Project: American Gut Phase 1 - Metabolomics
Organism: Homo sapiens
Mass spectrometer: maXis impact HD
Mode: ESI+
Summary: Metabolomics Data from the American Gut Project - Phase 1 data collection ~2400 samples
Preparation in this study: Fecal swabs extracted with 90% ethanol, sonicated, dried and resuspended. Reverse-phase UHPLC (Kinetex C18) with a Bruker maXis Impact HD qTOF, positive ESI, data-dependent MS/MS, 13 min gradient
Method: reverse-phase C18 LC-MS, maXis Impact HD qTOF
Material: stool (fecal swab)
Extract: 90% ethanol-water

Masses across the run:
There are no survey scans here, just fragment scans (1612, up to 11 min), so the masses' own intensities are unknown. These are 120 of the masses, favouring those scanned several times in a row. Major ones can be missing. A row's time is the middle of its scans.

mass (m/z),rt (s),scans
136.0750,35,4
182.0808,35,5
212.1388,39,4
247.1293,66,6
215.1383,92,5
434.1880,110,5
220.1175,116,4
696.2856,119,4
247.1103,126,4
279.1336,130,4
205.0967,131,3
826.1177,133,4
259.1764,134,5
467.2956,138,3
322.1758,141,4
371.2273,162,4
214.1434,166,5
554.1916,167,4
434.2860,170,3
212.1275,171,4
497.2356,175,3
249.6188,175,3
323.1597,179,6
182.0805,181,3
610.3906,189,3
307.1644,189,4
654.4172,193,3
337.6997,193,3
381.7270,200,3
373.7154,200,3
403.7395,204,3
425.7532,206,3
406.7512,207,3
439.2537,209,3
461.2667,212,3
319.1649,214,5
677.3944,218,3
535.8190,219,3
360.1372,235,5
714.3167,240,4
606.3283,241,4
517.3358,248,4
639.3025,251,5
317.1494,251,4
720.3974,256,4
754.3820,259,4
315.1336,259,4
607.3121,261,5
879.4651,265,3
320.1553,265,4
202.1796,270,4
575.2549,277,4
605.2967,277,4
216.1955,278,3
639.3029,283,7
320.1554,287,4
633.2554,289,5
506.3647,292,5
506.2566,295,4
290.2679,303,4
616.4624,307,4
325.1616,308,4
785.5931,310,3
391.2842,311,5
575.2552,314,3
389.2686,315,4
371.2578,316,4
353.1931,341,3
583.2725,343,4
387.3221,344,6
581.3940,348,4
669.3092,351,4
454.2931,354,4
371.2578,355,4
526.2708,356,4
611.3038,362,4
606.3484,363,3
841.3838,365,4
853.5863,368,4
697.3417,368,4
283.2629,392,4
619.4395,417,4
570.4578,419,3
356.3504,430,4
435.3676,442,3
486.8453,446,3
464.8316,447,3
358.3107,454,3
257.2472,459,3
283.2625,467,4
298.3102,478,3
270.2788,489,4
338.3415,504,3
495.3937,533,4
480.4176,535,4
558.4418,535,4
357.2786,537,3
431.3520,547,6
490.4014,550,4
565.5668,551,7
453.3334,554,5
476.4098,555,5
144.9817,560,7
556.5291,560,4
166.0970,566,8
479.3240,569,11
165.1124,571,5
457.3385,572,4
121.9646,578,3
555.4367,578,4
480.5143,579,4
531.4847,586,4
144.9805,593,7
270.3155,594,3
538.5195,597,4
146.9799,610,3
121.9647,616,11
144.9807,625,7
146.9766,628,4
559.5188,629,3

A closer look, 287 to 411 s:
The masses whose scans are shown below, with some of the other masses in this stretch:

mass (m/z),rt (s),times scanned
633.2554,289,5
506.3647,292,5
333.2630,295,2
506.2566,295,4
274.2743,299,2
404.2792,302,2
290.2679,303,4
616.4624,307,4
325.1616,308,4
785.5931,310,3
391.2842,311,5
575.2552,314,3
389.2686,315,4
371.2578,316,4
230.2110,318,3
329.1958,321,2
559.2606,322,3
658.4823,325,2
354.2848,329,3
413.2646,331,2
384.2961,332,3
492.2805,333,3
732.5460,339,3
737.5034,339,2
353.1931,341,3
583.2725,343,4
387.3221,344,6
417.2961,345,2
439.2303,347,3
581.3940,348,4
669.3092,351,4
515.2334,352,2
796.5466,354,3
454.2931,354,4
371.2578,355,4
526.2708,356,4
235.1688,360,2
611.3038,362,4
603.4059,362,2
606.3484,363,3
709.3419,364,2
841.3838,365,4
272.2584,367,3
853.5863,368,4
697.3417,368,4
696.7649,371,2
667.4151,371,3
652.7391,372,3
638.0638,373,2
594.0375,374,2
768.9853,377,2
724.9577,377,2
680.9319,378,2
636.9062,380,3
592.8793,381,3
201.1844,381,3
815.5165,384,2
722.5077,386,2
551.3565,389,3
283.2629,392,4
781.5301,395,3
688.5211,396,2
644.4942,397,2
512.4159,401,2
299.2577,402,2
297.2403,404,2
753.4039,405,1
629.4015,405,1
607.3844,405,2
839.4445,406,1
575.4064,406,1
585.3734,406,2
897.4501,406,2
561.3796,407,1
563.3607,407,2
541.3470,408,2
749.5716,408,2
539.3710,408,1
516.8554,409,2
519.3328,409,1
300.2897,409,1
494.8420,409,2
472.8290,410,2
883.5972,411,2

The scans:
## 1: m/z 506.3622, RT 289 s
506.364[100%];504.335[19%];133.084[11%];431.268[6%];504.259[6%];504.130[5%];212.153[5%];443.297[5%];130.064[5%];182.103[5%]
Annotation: By mass alone: 130.064 C9H8N+. Often a marker: 130.064 (indole methylene); isomers are possible.

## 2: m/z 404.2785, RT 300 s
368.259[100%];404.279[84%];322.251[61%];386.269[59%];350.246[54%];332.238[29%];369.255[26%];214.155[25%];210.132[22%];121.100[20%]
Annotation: Best ion formula, uncertain: C24H38NO4+. Estimated probability 0.84.
Peaks: 322.251 C23H32N+; 332.238 C24H30N+; 350.246 C24H32NO+; 368.259 C24H34NO2+; 386.269 C24H36NO3+; 404.279 precursor
Ranked candidates for C24H37NO4 [M+H]+: CC(CCC(=O)O)C1CCC2C3CCC4CC(=O)CCC4(C)C3CC(=O)NC12C (14%); Flavichalasine G, CC1=CC2C=C(C)C(C)C3C(CC(C)C)NC(=O)C23C(=O)CCC(O)C(O)CC1 (6%); Flavichalasine B, CC1=CC2C3C(CC(=O)C24C(=O)NC(CC(C)C)C4C1C)CC(O)CCC3(C)O (4%); something else (76%)

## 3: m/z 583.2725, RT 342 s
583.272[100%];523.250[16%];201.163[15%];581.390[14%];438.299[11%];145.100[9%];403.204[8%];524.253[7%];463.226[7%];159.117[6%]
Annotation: Best ion formula, uncertain: C27H44NaO12+. A better scan would help confirm this.

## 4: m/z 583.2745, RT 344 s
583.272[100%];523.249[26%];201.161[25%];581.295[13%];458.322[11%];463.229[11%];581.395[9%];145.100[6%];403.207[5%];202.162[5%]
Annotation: Best ion formula, uncertain: C27H44NaO12+. A better scan would help confirm this. Estimated probability 0.84.
Peaks: 403.207 C21H32NaO6+; 463.229 C23H36NaO8+; 523.249 C25H40NaO10+; 583.272 precursor

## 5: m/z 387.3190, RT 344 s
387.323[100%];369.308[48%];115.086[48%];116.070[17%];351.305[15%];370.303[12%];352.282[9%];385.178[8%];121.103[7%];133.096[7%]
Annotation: Ion formula C21H43N2O4+; adduct and structure open. A better scan would help confirm this.

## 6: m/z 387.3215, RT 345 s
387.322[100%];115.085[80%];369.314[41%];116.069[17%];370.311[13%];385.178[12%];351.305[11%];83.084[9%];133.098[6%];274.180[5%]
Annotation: Likely formula C21H42N2O4 ([M+H]+, ion C21H43N2O4+).

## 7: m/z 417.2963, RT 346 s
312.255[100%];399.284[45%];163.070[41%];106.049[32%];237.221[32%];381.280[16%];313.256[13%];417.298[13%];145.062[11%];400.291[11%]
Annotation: Best ion formula, uncertain: C21H41N2O6+. A better scan would help confirm this.

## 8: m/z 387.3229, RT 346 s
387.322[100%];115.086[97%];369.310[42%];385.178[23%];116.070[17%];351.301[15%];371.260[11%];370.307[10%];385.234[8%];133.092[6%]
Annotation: [M+H]+ of C21H42N2O4; a weak lead is 3-hydroxyhexadecanoyl ornithine, CCCCCCCCCCCCCC(O)CC(=O)NC(CCCN)C(=O)O or something close to it. A better scan would help confirm this. Estimated probability 0.54.
Peaks: 115.086 C5H11N2O+; 116.070 C5H10NO2+; 351.301 C21H39N2O2+; 369.310 C21H41N2O3+; 387.322 precursor

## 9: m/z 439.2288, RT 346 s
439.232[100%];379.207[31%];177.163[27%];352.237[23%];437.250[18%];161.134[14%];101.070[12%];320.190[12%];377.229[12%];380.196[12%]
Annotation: Best ion formula, uncertain: C21H36NaO8+. A better scan would help confirm this.

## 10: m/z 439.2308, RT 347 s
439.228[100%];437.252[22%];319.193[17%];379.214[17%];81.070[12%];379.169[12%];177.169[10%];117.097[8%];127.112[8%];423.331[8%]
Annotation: Best ion formula, uncertain: C21H36NaO8+. A better scan would help confirm this.

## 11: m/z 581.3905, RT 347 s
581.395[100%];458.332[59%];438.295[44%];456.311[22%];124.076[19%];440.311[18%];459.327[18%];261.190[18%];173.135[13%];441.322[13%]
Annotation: By mass alone: 124.076 C7H10NO+.

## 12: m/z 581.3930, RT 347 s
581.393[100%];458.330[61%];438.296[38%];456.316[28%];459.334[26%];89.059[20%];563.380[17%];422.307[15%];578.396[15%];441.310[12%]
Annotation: Losses from the precursor: H2O to 563.380. By mass alone: 89.059 C4H9O2+. Often a marker: 89.059 (polyethylene glycol unit); isomers are possible.

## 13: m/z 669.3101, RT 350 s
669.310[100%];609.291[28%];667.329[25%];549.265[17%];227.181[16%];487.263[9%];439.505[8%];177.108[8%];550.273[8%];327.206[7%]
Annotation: Best ion formula, uncertain: C31H50NaO14+. A better scan would help confirm this.

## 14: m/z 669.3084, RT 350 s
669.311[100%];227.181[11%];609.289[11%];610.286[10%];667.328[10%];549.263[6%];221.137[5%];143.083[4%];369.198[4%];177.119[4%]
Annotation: Best ion formula, uncertain: C31H50NaO14+.

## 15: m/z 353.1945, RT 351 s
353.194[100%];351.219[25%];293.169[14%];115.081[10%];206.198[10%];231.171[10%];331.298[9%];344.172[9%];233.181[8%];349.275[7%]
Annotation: Ion formula C17H30NaO6+; adduct and structure open. A better scan would help confirm this.

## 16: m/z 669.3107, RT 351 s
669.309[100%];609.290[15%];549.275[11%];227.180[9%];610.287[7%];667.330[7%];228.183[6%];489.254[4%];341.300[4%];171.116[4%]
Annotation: Best ion formula, uncertain: C31H50NaO14+. A better scan would help confirm this.

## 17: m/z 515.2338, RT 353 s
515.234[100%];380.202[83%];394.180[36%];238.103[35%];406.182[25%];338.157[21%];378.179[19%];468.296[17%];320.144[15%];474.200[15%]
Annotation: Best ion formula, uncertain: C31H32FN2O4+. Estimated probability 0.59.
Peaks: 238.103 C16H13FN+; 378.179 C28H23F+•; 406.182 C25H25FNO3+; 515.234 precursor
Ranked candidates for C31H31FN2O4 [M+H]+: CC(C)c1c(C(=O)Nc2ccccc2)c(-c2ccccc2)c(-c2ccc(F)cc2)n1CCC(O)CC(=O)O (38%); something else (62%)

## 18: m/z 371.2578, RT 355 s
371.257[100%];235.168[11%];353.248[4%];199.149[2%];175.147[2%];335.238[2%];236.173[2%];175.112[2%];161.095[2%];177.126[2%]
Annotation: [M+H]+ of C24H34O3, probably 3-oxochola-4,6-dien-24-oate, CC(CCC(=O)O)C1CCC2C3C=CC4=CC(=O)CCC4(C)C3CCC12C. Estimated probability 0.82. Class: Steroids and steroid derivatives.
Peaks: 175.112 C12H15O+; 175.147 C13H19+; 235.168 C15H23O2+; 335.238 C24H31O+; 353.248 C24H33O2+; 371.257 precursor
Ranked candidates for C24H34O3 [M+H]+: 3-oxochola-4,6-dien-24-oate, CC(CCC(=O)O)C1CCC2C3C=CC4=CC(=O)CCC4(C)C3CCC12C (82%); C=CCC1CC2=CC(=O)CCC2(C)C2CCC3(C)C(CC(=O)O)CCC3C12 (3%); something else (15%)

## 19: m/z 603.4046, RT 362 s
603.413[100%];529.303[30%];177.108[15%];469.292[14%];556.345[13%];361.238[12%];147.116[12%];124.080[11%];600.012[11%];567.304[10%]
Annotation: By mass alone: 147.116 C11H15+.

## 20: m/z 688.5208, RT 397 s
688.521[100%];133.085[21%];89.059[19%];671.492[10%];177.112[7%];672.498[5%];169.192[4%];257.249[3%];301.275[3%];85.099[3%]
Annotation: Level 3: related to the [M+NH4]+ ion of Polidocanol, CCCCCCCCCCCCOCCOCCOCCOCCOCCOCCOCCOCCOCCO, with +C4H8O2 (+88.0524 Da). (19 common, 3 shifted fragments) Likely C34H70O12, observed as [M+NH4]+. The scaffold is a hypothesis.
Peaks: 89.059 C4H9O2+; 133.085 C6H13O3+; 257.249 C16H33O2+; 301.275 C21H35N+•; 671.492 C34H71O12+; 688.521 precursor

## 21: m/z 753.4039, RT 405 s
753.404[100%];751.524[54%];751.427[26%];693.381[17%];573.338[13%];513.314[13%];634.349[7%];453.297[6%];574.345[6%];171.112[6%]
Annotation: Losses from the precursor: C2H4O2 to 693.381, C6H12O6 to 573.338.

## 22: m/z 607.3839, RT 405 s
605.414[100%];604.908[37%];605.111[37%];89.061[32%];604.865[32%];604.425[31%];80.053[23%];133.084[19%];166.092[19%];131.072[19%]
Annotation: Not annotated.

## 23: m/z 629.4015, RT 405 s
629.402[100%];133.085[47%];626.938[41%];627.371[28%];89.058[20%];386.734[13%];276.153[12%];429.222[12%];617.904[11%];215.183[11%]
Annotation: Best ion formula, uncertain: C35H58NaO8+.

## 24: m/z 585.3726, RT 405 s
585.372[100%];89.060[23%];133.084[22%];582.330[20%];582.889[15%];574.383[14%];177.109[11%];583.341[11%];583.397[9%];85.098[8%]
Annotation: By mass alone: 89.060 C4H9O2+. Often a marker: 89.060 (polyethylene glycol unit); isomers are possible.

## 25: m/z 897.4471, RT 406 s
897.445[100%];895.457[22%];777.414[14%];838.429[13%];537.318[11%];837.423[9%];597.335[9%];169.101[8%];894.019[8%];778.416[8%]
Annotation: Best ion formula, uncertain: C43H70NaO18+. A better scan would help confirm this. Estimated probability 0.71.
Peaks: 169.101 C13H13+; 537.318 C31H46NaO6+; 597.335 C33H50NaO8+; 778.416 C41H62O14+•; 837.423 C41H66NaO16+; 897.445 precursor

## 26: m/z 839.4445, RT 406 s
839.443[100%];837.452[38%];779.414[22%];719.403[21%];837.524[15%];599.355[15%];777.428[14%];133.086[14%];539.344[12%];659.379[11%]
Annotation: Best ion formula, uncertain: C41H68NaO16+. A better scan would help confirm this.

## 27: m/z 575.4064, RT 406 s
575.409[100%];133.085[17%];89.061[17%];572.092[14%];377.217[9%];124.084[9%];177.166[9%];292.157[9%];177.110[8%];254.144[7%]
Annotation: No confident match or formula.

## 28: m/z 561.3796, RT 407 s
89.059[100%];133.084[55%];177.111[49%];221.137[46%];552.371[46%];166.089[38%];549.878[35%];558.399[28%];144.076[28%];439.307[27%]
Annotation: By mass alone: 144.076 C5H10N3O2+, 89.059 C4H9O2+. Often a marker: 89.059 (polyethylene glycol unit); isomers are possible.

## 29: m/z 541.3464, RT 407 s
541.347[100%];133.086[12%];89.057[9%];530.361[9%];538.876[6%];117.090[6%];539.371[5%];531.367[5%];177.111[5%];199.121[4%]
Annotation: No confident match or formula.

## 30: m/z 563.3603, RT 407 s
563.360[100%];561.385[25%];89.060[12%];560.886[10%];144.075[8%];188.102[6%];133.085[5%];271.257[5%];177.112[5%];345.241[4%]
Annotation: By mass alone: 89.060 C4H9O2+. Often a marker: 89.060 (polyethylene glycol unit); isomers are possible.

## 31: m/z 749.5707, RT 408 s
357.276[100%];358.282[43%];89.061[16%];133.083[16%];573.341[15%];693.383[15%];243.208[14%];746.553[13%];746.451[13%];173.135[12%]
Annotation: Ion formula C48H77O6+; adduct and structure open.

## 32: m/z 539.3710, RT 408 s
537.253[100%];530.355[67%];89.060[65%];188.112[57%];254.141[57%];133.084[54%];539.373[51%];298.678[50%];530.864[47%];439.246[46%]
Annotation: By mass alone: 89.060 C4H9O2+. Often a marker: 89.060 (polyethylene glycol unit); isomers are possible.

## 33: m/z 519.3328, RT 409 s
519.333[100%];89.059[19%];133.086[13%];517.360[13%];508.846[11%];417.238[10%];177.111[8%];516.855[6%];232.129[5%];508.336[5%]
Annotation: By mass alone: 89.059 C4H9O2+. Often a marker: 89.059 (polyethylene glycol unit); isomers are possible.

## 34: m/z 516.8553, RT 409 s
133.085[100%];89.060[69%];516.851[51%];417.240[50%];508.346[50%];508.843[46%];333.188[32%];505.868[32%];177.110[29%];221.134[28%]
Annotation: By mass alone: 89.060 C4H9O2+. Often a marker: 89.060 (polyethylene glycol unit); isomers are possible.

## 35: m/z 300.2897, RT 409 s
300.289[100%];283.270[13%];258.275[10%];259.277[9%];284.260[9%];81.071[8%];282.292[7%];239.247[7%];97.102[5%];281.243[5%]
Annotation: Ion formula C18H38NO2+; adduct and structure open.

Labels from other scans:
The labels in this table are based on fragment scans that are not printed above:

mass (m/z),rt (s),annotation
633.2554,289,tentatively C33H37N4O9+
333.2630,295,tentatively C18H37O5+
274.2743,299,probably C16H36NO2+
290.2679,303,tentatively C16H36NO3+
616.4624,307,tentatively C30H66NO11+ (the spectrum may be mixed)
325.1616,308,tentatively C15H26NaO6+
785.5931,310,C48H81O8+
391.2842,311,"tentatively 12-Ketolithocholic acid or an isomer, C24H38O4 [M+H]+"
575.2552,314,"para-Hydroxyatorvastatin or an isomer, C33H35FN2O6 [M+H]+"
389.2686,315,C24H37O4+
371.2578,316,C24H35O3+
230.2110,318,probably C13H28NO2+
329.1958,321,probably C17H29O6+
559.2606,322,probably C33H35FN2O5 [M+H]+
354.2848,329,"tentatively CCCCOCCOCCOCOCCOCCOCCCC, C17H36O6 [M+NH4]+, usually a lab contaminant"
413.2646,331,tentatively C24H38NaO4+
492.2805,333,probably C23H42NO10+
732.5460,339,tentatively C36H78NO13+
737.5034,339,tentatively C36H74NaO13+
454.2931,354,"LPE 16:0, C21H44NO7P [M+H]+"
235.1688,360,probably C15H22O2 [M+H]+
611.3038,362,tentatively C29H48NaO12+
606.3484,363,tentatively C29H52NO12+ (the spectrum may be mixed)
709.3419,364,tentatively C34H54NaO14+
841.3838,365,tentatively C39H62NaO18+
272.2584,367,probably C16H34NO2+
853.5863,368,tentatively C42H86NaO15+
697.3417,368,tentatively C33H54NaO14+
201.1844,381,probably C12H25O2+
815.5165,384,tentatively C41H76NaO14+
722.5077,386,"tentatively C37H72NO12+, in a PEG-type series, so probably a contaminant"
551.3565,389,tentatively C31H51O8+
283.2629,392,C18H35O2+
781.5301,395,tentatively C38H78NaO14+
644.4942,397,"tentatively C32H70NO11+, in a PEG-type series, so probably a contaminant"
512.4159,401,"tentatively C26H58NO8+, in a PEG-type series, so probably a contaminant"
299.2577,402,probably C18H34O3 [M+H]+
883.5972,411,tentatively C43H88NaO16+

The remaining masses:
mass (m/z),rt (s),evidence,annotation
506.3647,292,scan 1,not assigned
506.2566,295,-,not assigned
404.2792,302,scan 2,tentatively C24H38NO4+
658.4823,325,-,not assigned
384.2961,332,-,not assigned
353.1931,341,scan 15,probably C17H30NaO6+
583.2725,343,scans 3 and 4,tentatively C27H44NaO12+
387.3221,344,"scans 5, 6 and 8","tentatively 3-hydroxyhexadecanoyl ornithine or an isomer, C21H42N2O4 [M+H]+"
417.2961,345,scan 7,tentatively C21H41N2O6+
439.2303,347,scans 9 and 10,tentatively C21H36NaO8+
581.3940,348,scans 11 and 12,not assigned
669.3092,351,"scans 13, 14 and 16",tentatively C31H50NaO14+
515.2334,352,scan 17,tentatively C31H32FN2O4+
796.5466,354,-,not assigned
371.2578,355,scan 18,"likely 3-oxochola-4,6-dien-24-oate, C24H34O3 [M+H]+"
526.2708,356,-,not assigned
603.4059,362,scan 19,not assigned
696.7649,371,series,"probably a PEG-type polymer or detergent, one of a series 44.026 Da apart in neutral mass"
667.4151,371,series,"probably a PEG-type polymer or detergent, one of a series 44.026 Da apart in neutral mass"
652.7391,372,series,"probably a PEG-type polymer or detergent, one of a series 44.026 Da apart in neutral mass"
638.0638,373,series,"probably a PEG-type polymer or detergent, one of a series 44.026 Da apart in neutral mass"
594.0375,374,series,"probably a PEG-type polymer or detergent, one of a series 44.026 Da apart in neutral mass"
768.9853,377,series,"probably a PEG-type polymer or detergent, one of a series 44.026 Da apart in neutral mass"
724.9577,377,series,"probably a PEG-type polymer or detergent, one of a series 44.026 Da apart in neutral mass"
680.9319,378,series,"probably a PEG-type polymer or detergent, one of a series 44.026 Da apart in neutral mass"
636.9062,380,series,"probably a PEG-type polymer or detergent, one of a series 44.026 Da apart in neutral mass"
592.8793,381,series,"probably a PEG-type polymer or detergent, one of a series 44.026 Da apart in neutral mass"
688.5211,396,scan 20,"probably C34H70O12 [M+NH4]+, in a PEG-type series, so probably a contaminant"
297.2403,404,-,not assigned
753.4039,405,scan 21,not assigned
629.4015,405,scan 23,"tentatively C35H58NaO8+, in a PEG-type series, so probably a contaminant"
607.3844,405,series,"probably a PEG-type polymer or detergent, one of a series 44.026 Da apart in neutral mass"
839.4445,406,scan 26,tentatively C41H68NaO16+
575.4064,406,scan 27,not assigned
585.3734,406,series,"probably a PEG-type polymer or detergent, one of a series 44.026 Da apart in neutral mass"
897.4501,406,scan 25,tentatively C43H70NaO18+
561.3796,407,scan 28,not assigned
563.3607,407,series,"probably a PEG-type polymer or detergent, one of a series 44.026 Da apart in neutral mass"
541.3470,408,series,"probably a PEG-type polymer or detergent, one of a series 44.026 Da apart in neutral mass"
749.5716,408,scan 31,probably C48H77O6+
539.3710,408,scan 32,not assigned
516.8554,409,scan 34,not assigned
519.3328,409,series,"probably a PEG-type polymer or detergent, one of a series 44.026 Da apart in neutral mass"
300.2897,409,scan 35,probably C18H38NO2+
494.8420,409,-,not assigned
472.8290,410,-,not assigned